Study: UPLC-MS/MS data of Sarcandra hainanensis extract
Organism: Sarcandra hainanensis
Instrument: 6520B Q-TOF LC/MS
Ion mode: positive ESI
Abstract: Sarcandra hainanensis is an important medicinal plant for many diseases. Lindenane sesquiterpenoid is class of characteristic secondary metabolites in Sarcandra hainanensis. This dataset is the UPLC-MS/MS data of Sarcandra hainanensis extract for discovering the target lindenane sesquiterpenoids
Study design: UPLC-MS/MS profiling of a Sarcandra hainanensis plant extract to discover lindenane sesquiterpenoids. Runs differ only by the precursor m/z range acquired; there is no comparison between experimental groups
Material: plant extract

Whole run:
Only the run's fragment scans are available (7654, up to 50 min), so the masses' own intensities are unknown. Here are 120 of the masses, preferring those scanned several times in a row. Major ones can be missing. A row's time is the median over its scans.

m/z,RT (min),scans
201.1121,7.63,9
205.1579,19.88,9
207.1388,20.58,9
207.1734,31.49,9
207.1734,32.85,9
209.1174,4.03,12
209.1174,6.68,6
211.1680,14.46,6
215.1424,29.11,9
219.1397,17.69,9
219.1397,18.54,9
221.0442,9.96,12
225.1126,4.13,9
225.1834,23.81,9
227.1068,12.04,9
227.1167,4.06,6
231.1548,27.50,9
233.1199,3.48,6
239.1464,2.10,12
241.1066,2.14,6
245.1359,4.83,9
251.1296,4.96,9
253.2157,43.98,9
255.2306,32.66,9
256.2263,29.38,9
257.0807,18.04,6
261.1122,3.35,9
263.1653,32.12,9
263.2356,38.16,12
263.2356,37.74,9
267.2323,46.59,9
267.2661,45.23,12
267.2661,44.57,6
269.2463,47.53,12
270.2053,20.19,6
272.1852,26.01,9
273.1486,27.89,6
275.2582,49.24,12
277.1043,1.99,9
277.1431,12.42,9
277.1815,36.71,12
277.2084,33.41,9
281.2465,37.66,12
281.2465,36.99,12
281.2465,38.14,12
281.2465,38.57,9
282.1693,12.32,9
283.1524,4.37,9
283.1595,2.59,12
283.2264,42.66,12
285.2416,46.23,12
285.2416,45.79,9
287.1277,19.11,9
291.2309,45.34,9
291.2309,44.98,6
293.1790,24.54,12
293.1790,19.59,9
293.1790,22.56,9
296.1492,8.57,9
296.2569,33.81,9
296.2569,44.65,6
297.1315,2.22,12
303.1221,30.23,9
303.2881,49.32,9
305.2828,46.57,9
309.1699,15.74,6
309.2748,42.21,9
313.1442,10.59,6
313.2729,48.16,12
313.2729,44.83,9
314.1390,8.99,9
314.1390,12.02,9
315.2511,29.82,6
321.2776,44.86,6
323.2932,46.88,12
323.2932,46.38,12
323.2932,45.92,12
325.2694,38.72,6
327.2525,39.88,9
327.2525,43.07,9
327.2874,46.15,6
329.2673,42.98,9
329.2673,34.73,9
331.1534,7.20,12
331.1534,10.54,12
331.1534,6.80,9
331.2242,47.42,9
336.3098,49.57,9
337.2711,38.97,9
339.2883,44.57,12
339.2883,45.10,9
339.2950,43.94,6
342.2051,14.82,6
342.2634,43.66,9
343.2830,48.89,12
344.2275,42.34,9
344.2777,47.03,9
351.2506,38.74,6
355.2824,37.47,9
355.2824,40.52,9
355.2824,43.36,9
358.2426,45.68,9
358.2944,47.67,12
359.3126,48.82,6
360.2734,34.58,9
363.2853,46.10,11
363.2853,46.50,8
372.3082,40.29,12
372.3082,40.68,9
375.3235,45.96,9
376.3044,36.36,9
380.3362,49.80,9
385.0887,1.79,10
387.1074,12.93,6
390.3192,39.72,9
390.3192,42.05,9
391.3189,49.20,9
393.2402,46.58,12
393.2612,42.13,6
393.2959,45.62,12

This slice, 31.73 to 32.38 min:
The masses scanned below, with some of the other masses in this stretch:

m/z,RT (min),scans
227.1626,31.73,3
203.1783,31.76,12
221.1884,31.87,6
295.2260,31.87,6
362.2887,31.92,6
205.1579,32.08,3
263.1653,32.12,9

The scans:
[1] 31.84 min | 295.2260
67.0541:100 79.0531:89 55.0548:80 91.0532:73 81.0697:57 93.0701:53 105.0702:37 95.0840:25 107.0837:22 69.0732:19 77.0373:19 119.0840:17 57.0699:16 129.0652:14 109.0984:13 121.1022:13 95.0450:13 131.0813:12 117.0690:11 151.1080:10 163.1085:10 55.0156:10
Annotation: Ion C18H31O3+, likely [M+H]+ of C18H30O3; structure open.
Fragment ions:
  55.0548 C4H7+
  57.0699 C4H9+
  67.0541 C5H7+
  77.0373 C6H5+
  79.0531 C6H7+
  81.0697 C6H9+
  91.0532 C7H7+
  93.0701 C7H9+
  95.0840 C7H11+
  105.0702 C8H9+
  107.0837 C8H11+
  117.0690 C9H9+
  119.0840 C9H11+

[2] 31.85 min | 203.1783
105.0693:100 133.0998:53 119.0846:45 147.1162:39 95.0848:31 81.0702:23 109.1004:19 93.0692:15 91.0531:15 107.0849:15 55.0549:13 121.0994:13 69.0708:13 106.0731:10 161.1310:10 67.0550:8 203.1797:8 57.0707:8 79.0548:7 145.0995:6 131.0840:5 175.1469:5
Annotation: Ion formula C15H23+; adduct and structure open.
Fragment ions:
  55.0549 C4H7+
  57.0707 C4H9+
  67.0550 C5H7+
  69.0708 C5H9+
  79.0548 C6H7+
  81.0702 C6H9+
  91.0531 C7H7+
  93.0692 C7H9+
  95.0848 C7H11+
  105.0693 C8H9+
  107.0849 C8H11+
  109.1004 C8H13+
  119.0846 C9H11+
  147.1162 C11H15+
  161.1310 C12H17+
  175.1469 C13H19+
  203.1797 C15H23+ precursor

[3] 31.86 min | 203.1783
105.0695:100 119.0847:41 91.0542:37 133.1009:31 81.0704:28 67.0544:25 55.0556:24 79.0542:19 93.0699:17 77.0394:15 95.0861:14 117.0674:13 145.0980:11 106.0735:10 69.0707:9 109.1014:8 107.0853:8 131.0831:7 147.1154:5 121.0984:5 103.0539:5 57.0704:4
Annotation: Ion formula C15H23+; adduct and structure open.
Fragment ions:
  67.0544 C5H7+
  69.0707 C5H9+
  77.0394 C6H5+
  79.0542 C6H7+
  81.0704 C6H9+
  91.0542 C7H7+
  93.0699 C7H9+
  95.0861 C7H11+
  103.0539 C8H7+
  105.0695 C8H9+
  107.0853 C8H11+
  109.1014 C8H13+
  119.0847 C9H11+
  147.1154 C11H15+

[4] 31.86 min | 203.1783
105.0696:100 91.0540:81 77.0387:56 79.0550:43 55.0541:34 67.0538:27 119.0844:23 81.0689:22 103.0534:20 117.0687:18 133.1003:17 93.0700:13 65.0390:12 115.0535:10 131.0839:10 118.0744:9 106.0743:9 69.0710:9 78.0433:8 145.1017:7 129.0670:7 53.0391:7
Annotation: Ion formula C15H23+; adduct and structure open.
Fragment ions:
  53.0391 C4H5+
  55.0541 C4H7+
  65.0390 C5H5+
  67.0538 C5H7+
  69.0710 C5H9+
  77.0387 C6H5+
  79.0550 C6H7+
  81.0689 C6H9+
  91.0540 C7H7+
  93.0700 C7H9+
  103.0534 C8H7+
  105.0696 C8H9+
  117.0687 C9H9+
  119.0844 C9H11+

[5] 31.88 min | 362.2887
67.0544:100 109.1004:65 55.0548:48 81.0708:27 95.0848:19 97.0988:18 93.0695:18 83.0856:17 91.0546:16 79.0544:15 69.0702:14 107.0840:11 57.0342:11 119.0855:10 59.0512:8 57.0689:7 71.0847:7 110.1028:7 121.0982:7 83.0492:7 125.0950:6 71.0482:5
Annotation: Tentatively the lipid FA 18:1;O3 methyl ester (C19H36O5, [M+NH4]+).
Fragment ions:
  55.0548 C4H7+
  57.0342 C3H5O+
  57.0689 C4H9+
  67.0544 C5H7+
  69.0702 C5H9+
  71.0482 C4H7O+
  71.0847 C5H11+
  79.0544 C6H7+
  81.0708 C6H9+
  83.0492 C5H7O+
  83.0856 C6H11+
  91.0546 C7H7+
  93.0695 C7H9+
  95.0848 C7H11+
  107.0840 C8H11+
  109.1004 C8H13+
  119.0855 C9H11+
  125.0950 C8H13O+

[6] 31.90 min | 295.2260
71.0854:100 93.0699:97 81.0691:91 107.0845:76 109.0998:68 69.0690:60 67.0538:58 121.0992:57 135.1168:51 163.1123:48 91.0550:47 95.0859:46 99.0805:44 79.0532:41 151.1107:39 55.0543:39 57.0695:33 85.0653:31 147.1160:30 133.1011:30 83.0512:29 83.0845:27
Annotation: Ion formula probably C18H31O3+.
Fragment ions:
  55.0543 C4H7+
  57.0695 C4H9+
  67.0538 C5H7+
  69.0690 C5H9+
  71.0854 C5H11+
  79.0532 C6H7+
  81.0691 C6H9+
  83.0845 C6H11+
  85.0653 C5H9O+
  91.0550 C7H7+
  93.0699 C7H9+
  95.0859 C7H11+
  99.0805 C6H11O+
  107.0845 C8H11+
  109.0998 C8H13+
  135.1168 C10H15+
  147.1160 C11H15+
  151.1107 C10H15O+
  163.1123 C11H15O+

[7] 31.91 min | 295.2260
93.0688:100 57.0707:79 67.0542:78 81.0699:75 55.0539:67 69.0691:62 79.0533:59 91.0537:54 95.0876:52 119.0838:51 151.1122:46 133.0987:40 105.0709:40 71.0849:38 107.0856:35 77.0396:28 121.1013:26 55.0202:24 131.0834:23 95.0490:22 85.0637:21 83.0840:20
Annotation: Ion formula probably C18H31O3+.
Fragment ions:
  55.0539 C4H7+
  57.0707 C4H9+
  67.0542 C5H7+
  69.0691 C5H9+
  71.0849 C5H11+
  77.0396 C6H5+
  79.0533 C6H7+
  81.0699 C6H9+
  83.0840 C6H11+
  85.0637 C5H9O+
  91.0537 C7H7+
  93.0688 C7H9+
  95.0490 C6H7O+
  105.0709 C8H9+
  107.0856 C8H11+
  119.0838 C9H11+
  151.1122 C10H15O+

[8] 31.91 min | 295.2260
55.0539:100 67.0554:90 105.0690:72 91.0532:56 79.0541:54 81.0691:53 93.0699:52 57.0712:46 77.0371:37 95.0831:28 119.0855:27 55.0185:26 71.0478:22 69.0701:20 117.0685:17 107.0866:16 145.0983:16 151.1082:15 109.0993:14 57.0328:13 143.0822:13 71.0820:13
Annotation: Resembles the [M+H]+ spectrum of FA 18:4 (m/z 277.2162); the precursor differs by +H2O. Ion formula C18H31O3+. Most simply water added: a hydrated form, or a less dehydrated ion of the same compound, position undetermined. The link is tentative.
Fragment ions:
  55.0185 C3H3O+
  55.0539 C4H7+
  67.0554 C5H7+
  69.0701 C5H9+
  71.0478 C4H7O+
  77.0371 C6H5+
  79.0541 C6H7+
  81.0691 C6H9+
  91.0532 C7H7+
  93.0699 C7H9+
  105.0690 C8H9+
  109.0993 C8H13+
  117.0685 C9H9+
  119.0855 C9H11+

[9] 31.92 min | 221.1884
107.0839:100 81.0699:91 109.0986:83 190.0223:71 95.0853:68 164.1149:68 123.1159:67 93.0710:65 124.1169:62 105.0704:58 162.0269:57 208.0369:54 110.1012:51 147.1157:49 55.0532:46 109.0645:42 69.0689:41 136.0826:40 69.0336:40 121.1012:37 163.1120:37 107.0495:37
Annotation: Ion formula C15H25O+; adduct and structure open. Likely class: Prenol lipids.
Fragment ions:
  55.0532 C4H7+
  69.0336 C4H5O+
  69.0689 C5H9+
  81.0699 C6H9+
  95.0853 C7H11+
  105.0704 C8H9+
  107.0495 C7H7O+
  107.0839 C8H11+
  109.0645 C7H9O+
  123.1159 C9H15+
  147.1157 C11H15+
  163.1120 C11H15O+

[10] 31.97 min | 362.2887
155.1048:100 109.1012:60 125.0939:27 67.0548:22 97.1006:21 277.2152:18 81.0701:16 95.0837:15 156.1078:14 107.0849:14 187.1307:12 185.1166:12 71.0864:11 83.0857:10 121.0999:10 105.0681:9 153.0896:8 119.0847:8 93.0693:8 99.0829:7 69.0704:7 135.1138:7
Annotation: Probably FA 19:1;O3, C19H36O5, as [M+NH4]+.
Fragment ions:
  67.0548 C5H7+
  69.0704 C5H9+
  71.0864 C5H11+
  81.0701 C6H9+
  83.0857 C6H11+
  93.0693 C7H9+
  95.0837 C7H11+
  97.1006 C7H13+
  105.0681 C8H9+
  107.0849 C8H11+
  109.1012 C8H13+
  119.0847 C9H11+
  125.0939 C8H13O+
  153.0896 C9H13O2+
  155.1048 C9H15O2+
  185.1166 C10H17O3+
  187.1307 C10H19O3+
  277.2152 C18H29O2+

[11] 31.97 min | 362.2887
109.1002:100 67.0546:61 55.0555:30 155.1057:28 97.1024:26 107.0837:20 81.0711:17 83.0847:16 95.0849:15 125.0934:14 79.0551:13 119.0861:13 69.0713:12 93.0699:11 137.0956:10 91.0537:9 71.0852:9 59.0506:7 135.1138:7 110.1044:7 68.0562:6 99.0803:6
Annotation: Tentatively the lipid FA 18:1;O3 methyl ester (C19H36O5, [M+NH4]+).
Fragment ions:
  67.0546 C5H7+
  71.0852 C5H11+
  79.0551 C6H7+
  83.0847 C6H11+
  91.0537 C7H7+
  93.0699 C7H9+
  95.0849 C7H11+
  99.0803 C6H11O+
  107.0837 C8H11+
  109.1002 C8H13+
  119.0861 C9H11+
  137.0956 C9H13O+
  155.1057 C9H15O2+

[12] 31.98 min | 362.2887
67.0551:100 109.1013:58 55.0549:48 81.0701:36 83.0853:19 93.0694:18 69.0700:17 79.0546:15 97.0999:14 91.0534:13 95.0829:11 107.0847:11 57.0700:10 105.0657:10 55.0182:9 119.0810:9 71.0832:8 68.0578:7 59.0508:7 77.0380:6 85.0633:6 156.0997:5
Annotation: Tentatively the lipid FA 18:1;O3 methyl ester (C19H36O5, [M+NH4]+).
Fragment ions:
  55.0182 C3H3O+
  55.0549 C4H7+
  57.0700 C4H9+
  67.0551 C5H7+
  69.0700 C5H9+
  77.0380 C6H5+
  79.0546 C6H7+
  81.0701 C6H9+
  83.0853 C6H11+
  85.0633 C5H9O+
  91.0534 C7H7+
  93.0694 C7H9+
  97.0999 C7H13+
  107.0847 C8H11+
  109.1013 C8H13+
  156.0997 C8H14NO2+

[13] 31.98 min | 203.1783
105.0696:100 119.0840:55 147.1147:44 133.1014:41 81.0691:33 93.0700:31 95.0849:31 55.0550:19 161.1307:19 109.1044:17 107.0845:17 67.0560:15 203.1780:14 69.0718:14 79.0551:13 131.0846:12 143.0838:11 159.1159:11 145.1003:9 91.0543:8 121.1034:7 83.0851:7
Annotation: Ion formula C15H23+; adduct and structure open.
Fragment ions:
  55.0550 C4H7+
  79.0551 C6H7+
  81.0691 C6H9+
  83.0851 C6H11+
  91.0543 C7H7+
  93.0700 C7H9+
  95.0849 C7H11+
  105.0696 C8H9+
  107.0845 C8H11+
  119.0840 C9H11+
  147.1147 C11H15+
  159.1159 C12H15+
  161.1307 C12H17+
  203.1780 C15H23+ precursor

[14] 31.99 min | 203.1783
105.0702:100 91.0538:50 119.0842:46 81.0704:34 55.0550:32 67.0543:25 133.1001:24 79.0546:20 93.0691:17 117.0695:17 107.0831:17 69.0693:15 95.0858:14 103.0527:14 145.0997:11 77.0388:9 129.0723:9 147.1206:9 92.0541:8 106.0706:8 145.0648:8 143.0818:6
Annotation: Ion formula C15H23+; adduct and structure open.
Fragment ions:
  55.0550 C4H7+
  67.0543 C5H7+
  69.0693 C5H9+
  77.0388 C6H5+
  79.0546 C6H7+
  81.0704 C6H9+
  91.0538 C7H7+
  93.0691 C7H9+
  95.0858 C7H11+
  103.0527 C8H7+
  105.0702 C8H9+
  117.0695 C9H9+
  119.0842 C9H11+

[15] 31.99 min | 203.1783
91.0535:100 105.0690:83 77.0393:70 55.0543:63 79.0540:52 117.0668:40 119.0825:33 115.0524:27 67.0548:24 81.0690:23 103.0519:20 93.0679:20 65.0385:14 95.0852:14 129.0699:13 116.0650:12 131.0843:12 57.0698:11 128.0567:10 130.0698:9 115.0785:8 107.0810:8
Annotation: Ion formula C15H23+; adduct and structure open.
Fragment ions:
  55.0543 C4H7+
  57.0698 C4H9+
  65.0385 C5H5+
  67.0548 C5H7+
  77.0393 C6H5+
  79.0540 C6H7+
  81.0690 C6H9+
  91.0535 C7H7+
  93.0679 C7H9+
  95.0852 C7H11+
  105.0690 C8H9+

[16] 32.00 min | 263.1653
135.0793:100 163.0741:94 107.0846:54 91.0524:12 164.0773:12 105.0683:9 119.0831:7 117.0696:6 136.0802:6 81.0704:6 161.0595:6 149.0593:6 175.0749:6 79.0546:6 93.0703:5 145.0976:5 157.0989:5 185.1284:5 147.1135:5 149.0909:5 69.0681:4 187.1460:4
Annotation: Ion C16H23O3+, likely [M+H]+ of C16H22O3; structure open. This scan alone may not settle the call.
Fragment ions:
  69.0681 C5H9+
  79.0546 C6H7+
  81.0704 C6H9+
  91.0524 C7H7+
  93.0703 C7H9+
  105.0683 C8H9+
  107.0846 C8H11+
  117.0696 C9H9+
  135.0793 C9H11O+
  149.0593 C9H9O2+
  157.0989 C12H13+
  161.0595 C10H9O2+
  163.0741 C10H11O2+
  175.0749 C11H11O2+
  187.1460 C14H19+

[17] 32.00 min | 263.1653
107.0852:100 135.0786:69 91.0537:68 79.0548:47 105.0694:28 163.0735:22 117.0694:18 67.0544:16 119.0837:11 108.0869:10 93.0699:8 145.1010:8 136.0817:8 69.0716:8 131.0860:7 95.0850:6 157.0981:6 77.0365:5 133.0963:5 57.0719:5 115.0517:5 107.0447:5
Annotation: Ion formula probably C16H23O3+.
Fragment ions:
  67.0544 C5H7+
  79.0548 C6H7+
  91.0537 C7H7+
  93.0699 C7H9+
  95.0850 C7H11+
  105.0694 C8H9+
  107.0852 C8H11+
  117.0694 C9H9+
  119.0837 C9H11+
  135.0786 C9H11O+
  163.0735 C10H11O2+

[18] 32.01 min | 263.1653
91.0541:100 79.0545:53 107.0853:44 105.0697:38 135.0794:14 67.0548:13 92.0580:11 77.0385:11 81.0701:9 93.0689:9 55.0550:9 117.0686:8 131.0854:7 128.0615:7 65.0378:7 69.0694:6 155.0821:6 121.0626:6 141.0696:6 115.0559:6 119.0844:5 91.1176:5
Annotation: Ion C16H23O3+, likely [M+H]+ of C16H22O3; structure open.
Fragment ions:
  55.0550 C4H7+
  65.0378 C5H5+
  67.0548 C5H7+
  69.0694 C5H9+
  77.0385 C6H5+
  79.0545 C6H7+
  81.0701 C6H9+
  91.0541 C7H7+
  93.0689 C7H9+
  105.0697 C8H9+
  107.0853 C8H11+
  117.0686 C9H9+
  119.0844 C9H11+
  121.0626 C8H9O+
  135.0794 C9H11O+
  141.0696 C11H9+

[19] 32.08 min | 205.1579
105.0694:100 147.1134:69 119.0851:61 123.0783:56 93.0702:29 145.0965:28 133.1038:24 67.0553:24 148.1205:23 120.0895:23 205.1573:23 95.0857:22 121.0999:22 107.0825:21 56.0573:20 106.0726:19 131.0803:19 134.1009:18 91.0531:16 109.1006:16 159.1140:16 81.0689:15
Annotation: Ion formula C14H21O+; adduct and structure open.
Fragment ions:
  67.0553 C5H7+
  81.0689 C6H9+
  91.0531 C7H7+
  93.0702 C7H9+
  95.0857 C7H11+
  105.0694 C8H9+
  109.1006 C8H13+
  119.0851 C9H11+
  123.0783 C8H11O+
  205.1573 C14H21O+ precursor
Possible structures for C14H20O [M+H]+ (probability):
  CC(=O)C=CC=C1C2CCC(C2)C1(C)C (0.10)
  CC12CCC(=O)C=C1CC1C(C2)C1(C)C (0.07)
  none of these (0.83)

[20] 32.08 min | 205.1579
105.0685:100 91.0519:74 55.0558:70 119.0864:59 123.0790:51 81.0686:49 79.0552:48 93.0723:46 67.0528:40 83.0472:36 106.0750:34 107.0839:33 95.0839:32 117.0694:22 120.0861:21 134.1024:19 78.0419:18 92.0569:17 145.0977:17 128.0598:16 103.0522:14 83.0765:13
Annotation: Ion formula C14H21O+; adduct and structure open.
Fragment ions:
  67.0528 C5H7+
  79.0552 C6H7+
  81.0686 C6H9+
  83.0472 C5H7O+
  95.0839 C7H11+
  103.0522 C8H7+
  105.0685 C8H9+
  107.0839 C8H11+
  117.0694 C9H9+
  119.0864 C9H11+
  123.0790 C8H11O+

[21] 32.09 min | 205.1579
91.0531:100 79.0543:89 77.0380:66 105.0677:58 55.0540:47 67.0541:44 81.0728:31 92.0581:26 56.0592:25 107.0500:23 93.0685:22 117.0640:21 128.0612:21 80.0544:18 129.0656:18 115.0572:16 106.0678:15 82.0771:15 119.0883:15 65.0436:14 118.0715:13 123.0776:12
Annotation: Ion formula C14H21O+; adduct and structure open. This scan alone may not settle the call.
Fragment ions:
  55.0540 C4H7+
  67.0541 C5H7+
  77.0380 C6H5+
  79.0543 C6H7+
  91.0531 C7H7+
  93.0685 C7H9+
  107.0500 C7H7O+
Possible structures for C14H20O [M+H]+ (probability):
  CC(=O)C=CC=C1C2CCC(C2)C1(C)C (0.09)
  CC12CCC(=O)C=C1CC1C(C2)C1(C)C (0.06)
  none of these (0.85)

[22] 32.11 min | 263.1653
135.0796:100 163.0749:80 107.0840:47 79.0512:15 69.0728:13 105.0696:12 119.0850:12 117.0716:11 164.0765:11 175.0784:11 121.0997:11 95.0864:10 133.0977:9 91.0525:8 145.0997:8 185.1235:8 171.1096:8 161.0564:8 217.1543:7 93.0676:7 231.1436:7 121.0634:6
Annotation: Ion C16H23O3+, likely [M+H]+ of C16H22O3; structure open. This scan alone may not settle the call.
Fragment ions:
  91.0525 C7H7+
  95.0864 C7H11+
  105.0696 C8H9+
  107.0840 C8H11+
  119.0850 C9H11+
  121.0634 C8H9O+
  135.0796 C9H11O+
  163.0749 C10H11O2+

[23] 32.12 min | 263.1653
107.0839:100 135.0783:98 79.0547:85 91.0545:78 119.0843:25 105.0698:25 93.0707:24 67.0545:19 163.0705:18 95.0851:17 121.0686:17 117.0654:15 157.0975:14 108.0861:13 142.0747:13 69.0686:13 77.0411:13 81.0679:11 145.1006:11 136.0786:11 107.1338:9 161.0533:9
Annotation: Ion formula probably C16H23O3+.
Fragment ions:
  67.0545 C5H7+
  69.0686 C5H9+
  79.0547 C6H7+
  91.0545 C7H7+
  93.0707 C7H9+
  95.0851 C7H11+
  105.0698 C8H9+
  107.0839 C8H11+
  119.0843 C9H11+
  135.0783 C9H11O+

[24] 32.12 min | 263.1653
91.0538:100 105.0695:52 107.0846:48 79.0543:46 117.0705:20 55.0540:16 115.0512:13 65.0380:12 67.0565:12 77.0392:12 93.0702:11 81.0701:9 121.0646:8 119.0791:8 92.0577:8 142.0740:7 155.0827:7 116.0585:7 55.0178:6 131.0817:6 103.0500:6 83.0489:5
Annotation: Ion C16H23O3+, likely [M+H]+ of C16H22O3; structure open.
Fragment ions:
  55.0178 C3H3O+
  55.0540 C4H7+
  65.0380 C5H5+
  77.0392 C6H5+
  79.0543 C6H7+
  81.0701 C6H9+
  83.0489 C5H7O+
  91.0538 C7H7+
  93.0702 C7H9+
  105.0695 C8H9+
  107.0846 C8H11+
  117.0705 C9H9+
  121.0646 C8H9O+

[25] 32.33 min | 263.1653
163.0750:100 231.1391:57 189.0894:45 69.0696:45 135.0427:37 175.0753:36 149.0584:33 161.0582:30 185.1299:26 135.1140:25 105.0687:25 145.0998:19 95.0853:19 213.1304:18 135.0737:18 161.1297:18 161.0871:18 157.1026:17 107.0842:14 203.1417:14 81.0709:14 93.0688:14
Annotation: Ion C16H23O3+, likely [M+H]+ of C16H22O3; structure open. This scan alone may not settle the call.
Fragment ions:
  69.0696 C5H9+
  81.0709 C6H9+
  93.0688 C7H9+
  95.0853 C7H11+
  105.0687 C8H9+
  107.0842 C8H11+
  135.0427 C8H7O2+
  149.0584 C9H9O2+
  161.0582 C10H9O2+
  163.0750 C10H11O2+
  175.0753 C11H11O2+
  185.1299 C14H17+
  189.0894 C12H13O2+
  203.1417 C14H19O+

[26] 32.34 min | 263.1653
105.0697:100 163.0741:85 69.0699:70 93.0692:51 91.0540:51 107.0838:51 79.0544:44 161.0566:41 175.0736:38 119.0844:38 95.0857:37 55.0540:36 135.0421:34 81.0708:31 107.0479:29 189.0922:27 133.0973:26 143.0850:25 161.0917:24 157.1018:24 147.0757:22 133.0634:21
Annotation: Ion formula C16H23O3+; adduct and structure open. This scan alone may not settle the call.
Fragment ions:
  55.0540 C4H7+
  69.0699 C5H9+
  79.0544 C6H7+
  81.0708 C6H9+
  91.0540 C7H7+
  93.0692 C7H9+
  95.0857 C7H11+
  105.0697 C8H9+
  107.0479 C7H7O+
  107.0838 C8H11+
  119.0844 C9H11+
  133.0634 C9H9O+
  135.0421 C8H7O2+
  143.0850 C11H11+
  157.1018 C12H13+
  163.0741 C10H11O2+
  175.0736 C11H11O2+

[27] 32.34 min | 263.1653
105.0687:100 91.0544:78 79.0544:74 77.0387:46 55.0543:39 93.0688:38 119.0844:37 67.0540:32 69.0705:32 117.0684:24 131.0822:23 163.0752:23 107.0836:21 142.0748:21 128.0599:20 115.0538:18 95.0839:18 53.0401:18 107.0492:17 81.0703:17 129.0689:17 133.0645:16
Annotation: Ion C16H23O3+, likely [M+H]+ of C16H22O3; structure open.
Fragment ions:
  55.0543 C4H7+
  67.0540 C5H7+
  69.0705 C5H9+
  77.0387 C6H5+
  79.0544 C6H7+
  81.0703 C6H9+
  91.0544 C7H7+
  93.0688 C7H9+
  95.0839 C7H11+
  105.0687 C8H9+
  107.0492 C7H7O+
  107.0836 C8H11+
  115.0538 C9H7+
  117.0684 C9H9+
  119.0844 C9H11+
  133.0645 C9H9O+
  163.0752 C10H11O2+

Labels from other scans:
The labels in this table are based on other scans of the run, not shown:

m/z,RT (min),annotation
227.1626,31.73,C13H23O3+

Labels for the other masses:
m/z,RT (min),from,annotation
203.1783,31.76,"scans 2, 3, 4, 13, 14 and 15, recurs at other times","C15H23+ (perhaps background, or a peak's tail)"
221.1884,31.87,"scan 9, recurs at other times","C15H25O+ (perhaps background, or a peak's tail)"
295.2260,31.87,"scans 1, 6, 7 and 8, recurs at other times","probably C18H30O3 [M+H]+ (perhaps background, or a peak's tail)"
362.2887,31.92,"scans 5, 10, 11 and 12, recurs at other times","likely FA 19:1;O3, C19H36O5 [M+NH4]+ (perhaps background, or a peak's tail)"
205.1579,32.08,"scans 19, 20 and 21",C14H21O+
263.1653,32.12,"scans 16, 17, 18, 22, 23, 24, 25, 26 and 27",probably C16H22O3 [M+H]+